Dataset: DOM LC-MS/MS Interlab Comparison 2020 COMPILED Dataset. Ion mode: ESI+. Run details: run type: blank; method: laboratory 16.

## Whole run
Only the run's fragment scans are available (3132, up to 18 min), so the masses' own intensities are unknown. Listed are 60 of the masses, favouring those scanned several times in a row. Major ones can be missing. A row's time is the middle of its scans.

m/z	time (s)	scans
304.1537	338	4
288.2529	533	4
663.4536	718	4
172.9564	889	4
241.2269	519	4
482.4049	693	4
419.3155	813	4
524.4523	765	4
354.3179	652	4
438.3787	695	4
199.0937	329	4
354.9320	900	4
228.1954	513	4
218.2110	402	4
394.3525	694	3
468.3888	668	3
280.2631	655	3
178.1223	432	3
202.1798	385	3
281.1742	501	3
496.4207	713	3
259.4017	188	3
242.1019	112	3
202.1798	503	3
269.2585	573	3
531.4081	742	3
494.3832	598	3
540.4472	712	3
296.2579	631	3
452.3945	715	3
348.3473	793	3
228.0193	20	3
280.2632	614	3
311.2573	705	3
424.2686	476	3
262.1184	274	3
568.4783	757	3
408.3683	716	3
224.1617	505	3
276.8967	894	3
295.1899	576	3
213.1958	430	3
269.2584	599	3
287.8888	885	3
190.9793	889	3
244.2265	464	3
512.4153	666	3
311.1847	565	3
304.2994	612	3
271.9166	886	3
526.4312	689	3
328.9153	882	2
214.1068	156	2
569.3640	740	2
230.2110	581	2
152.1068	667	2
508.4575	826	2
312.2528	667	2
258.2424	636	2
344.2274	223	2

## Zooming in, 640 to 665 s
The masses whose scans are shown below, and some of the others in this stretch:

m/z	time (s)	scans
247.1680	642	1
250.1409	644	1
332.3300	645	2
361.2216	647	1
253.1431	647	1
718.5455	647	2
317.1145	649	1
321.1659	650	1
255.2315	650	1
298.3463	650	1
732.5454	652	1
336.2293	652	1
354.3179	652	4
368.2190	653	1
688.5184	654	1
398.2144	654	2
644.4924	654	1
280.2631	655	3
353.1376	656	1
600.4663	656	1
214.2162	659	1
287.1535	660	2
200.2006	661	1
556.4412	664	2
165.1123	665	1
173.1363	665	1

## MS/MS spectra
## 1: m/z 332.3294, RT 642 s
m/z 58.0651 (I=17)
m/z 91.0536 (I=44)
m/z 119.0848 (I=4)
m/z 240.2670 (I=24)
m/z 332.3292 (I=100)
[M]+ of C23H42N; probably Benzyl-dimethyl-tetradecylammonium, CCCCCCCCCCCCCC[N+](C)(C)Cc1ccccc1 or a near isomer. Likely class: Benzene and substituted derivatives.
Peaks:
58.0651 = C3H8N+
91.0536 = C7H7+
119.0848 = C9H11+
240.2670 = C16H34N+ (loss of C7H8)
332.3292 = C23H42N+ precursor

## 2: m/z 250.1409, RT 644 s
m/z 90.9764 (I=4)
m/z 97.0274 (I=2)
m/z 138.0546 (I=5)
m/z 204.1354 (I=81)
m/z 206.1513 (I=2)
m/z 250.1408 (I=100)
Ion C12H21NNaO3+, likely [M+Na]+ of C12H21NO3; structure open. Likely class: Carboxylic acids and derivatives.
Peaks:
138.0546 = C7H8NO2+
204.1354 = C11H19NNaO+ (loss of CH2O2)
250.1408 = C12H21NNaO3+ precursor

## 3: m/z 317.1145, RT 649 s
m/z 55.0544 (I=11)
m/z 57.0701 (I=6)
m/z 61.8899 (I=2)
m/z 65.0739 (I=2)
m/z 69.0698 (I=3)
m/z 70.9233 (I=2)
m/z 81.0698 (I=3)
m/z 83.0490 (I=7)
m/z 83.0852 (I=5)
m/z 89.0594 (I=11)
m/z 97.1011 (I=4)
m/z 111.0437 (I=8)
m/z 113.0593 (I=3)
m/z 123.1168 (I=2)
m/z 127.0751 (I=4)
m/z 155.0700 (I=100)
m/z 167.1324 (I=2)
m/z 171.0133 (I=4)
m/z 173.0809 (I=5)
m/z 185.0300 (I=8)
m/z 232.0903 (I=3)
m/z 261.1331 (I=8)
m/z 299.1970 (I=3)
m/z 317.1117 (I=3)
Best ion formula, uncertain: C16H22KO4+. Another ion of the same compound would help confirm this.
Peaks:
55.0544 = C4H7+
57.0701 = C4H9+
83.0490 = C5H7O+
83.0852 = C6H11+
111.0437 = C6H7O2+
127.0751 = C7H11O2+ (loss of C9H11KO2)
155.0700 = C8H11O3+ (loss of C8H11KO)
173.0809 = C8H13O4+ (loss of C8H9K)
317.1117 = C16H22KO4+ precursor

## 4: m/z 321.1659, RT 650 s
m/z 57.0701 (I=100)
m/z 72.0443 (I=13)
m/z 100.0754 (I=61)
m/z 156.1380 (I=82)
Best ion formula, uncertain: C16H26NaO5+. The call may need more than this one scan.

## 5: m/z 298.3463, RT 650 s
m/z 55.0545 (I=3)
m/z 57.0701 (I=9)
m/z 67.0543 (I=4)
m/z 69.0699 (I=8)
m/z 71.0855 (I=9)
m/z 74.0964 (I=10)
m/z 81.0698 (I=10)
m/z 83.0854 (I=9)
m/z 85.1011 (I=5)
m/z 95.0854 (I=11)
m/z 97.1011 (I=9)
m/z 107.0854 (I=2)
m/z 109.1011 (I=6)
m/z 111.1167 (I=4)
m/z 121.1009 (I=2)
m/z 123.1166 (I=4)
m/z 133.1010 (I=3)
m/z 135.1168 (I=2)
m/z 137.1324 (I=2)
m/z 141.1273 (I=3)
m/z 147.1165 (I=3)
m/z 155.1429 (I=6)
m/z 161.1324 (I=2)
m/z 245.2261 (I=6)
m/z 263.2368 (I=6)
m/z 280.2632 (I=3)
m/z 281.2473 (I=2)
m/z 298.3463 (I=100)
Best ion formula, uncertain: C20H44N+.

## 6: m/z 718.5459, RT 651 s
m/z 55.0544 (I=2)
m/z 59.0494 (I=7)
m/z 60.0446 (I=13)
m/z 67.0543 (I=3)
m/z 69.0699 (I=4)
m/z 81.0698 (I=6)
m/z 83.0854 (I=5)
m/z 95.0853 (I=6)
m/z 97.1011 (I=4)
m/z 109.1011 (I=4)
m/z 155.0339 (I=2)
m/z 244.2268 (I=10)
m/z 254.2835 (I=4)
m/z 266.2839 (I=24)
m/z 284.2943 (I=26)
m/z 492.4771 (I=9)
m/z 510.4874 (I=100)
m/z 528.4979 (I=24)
Ion C39H76NO10+, likely [M+H]+ of C39H75NO10; structure open.
Peaks:
59.0494 = C3H7O+
60.0446 = C2H6NO+
81.0698 = C6H9+
83.0854 = C6H11+
95.0853 = C7H11+
244.2268 = C14H30NO2+
254.2835 = C17H36N+
266.2839 = C18H36N+
284.2943 = C18H38NO+
492.4771 = C32H62NO2+
510.4874 = C32H64NO3+
528.4979 = C32H66NO4+ (loss of C7H10O6)
Structure candidates for C39H75NO10 [M+H]+, most likely first:
CCCCCCCCCCCCCCCC(O)C(COC1OC(C(=O)OC)C(O)C(O)C1O)NC(=O)C(O)CCCCCCCCCCCC 16%
not listed 84%

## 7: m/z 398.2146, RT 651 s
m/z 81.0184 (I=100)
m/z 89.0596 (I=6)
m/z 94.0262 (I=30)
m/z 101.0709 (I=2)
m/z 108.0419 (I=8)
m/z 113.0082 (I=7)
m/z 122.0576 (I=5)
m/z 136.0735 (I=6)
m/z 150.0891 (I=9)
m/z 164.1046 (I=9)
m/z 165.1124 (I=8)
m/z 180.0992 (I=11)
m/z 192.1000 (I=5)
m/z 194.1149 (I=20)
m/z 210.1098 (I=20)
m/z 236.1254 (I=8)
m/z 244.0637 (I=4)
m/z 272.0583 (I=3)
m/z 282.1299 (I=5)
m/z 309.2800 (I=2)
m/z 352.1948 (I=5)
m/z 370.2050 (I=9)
Tentative formulas, best first: C18H33NNaO7+, score 0.09. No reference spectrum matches.

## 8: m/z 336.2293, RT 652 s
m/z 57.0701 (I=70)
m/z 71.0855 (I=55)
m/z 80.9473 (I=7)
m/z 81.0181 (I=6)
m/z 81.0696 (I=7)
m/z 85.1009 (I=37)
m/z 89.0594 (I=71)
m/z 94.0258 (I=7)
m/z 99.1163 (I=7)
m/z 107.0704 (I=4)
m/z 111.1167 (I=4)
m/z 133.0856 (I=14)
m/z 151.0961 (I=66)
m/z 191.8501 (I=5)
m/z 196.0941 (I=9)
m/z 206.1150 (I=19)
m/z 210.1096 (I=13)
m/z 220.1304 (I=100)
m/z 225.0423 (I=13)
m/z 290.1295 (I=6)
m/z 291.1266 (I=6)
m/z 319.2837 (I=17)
No formula scored well. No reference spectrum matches.

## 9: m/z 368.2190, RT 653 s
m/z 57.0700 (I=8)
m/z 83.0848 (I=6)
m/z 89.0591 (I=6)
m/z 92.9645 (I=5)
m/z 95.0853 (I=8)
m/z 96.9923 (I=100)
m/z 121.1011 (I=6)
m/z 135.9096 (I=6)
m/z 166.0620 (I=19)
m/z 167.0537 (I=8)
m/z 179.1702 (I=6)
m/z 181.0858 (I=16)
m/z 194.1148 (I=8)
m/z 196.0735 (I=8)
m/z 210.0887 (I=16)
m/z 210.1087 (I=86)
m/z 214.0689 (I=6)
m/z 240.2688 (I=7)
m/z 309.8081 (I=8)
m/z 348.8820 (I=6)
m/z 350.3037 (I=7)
Tentative formulas, best first: C16H35NO6P+, score 0.11. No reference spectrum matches.

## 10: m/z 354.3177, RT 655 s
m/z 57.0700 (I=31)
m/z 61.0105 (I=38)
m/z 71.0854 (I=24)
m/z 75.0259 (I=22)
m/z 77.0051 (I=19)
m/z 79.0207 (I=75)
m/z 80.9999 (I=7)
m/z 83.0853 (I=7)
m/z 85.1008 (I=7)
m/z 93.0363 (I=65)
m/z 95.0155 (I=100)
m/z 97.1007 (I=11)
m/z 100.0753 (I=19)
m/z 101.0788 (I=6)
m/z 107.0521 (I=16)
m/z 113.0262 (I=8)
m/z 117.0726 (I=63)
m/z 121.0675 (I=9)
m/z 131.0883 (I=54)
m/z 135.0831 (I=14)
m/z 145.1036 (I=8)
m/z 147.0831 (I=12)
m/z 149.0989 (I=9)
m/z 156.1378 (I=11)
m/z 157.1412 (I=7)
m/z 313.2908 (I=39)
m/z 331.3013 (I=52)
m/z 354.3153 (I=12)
No formula scored well. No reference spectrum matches.

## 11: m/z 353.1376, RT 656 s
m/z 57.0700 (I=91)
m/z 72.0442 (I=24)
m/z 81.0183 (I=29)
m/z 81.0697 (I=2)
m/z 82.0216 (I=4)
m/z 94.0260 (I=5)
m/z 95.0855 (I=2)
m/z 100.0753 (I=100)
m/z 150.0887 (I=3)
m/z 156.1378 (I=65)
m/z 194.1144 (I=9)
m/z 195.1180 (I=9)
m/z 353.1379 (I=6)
Tentative formulas, best first: C13H25N2O7S+, score 0.15. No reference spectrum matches.

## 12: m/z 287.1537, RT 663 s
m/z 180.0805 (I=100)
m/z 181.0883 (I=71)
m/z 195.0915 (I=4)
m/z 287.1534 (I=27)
Ion C20H19N2+, likely [M+H]+ of C20H18N2; structure open.
Peaks:
180.0805 = C13H10N+ (loss of C7H9N)
181.0883 = C13H11N+•
195.0915 = C13H11N2+ (loss of C7H8)
287.1534 = C20H19N2+ precursor

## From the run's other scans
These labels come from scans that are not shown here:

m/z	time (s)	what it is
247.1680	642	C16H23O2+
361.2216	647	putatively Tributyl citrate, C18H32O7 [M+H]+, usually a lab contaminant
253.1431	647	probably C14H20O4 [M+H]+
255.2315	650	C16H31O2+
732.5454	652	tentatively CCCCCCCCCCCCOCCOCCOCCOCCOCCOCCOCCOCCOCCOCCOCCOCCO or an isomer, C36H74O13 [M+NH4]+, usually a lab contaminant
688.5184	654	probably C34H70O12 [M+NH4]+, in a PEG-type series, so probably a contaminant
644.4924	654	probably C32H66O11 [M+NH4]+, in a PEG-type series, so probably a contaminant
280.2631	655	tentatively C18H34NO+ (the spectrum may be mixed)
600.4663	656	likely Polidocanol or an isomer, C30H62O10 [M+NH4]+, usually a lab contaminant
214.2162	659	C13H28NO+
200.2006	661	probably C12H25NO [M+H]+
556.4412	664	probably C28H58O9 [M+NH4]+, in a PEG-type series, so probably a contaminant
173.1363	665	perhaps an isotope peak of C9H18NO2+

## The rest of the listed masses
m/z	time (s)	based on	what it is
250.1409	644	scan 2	probably C12H21NO3 [M+Na]+
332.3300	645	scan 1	likely Benzyl-dimethyl-tetradecylammonium or an isomer, C23H42N [M]+, usually a lab contaminant
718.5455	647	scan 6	probably C39H75NO10 [M+H]+
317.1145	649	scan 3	tentatively C16H22KO4+
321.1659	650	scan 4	tentatively C16H26NaO5+
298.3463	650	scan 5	tentatively C20H44N+
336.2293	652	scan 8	unknown
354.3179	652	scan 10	unknown
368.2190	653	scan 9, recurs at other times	unknown (perhaps background, or a peak's tail)
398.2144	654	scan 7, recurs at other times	unknown (perhaps background, or a peak's tail)
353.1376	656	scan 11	unknown
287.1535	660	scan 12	probably C20H18N2 [M+H]+
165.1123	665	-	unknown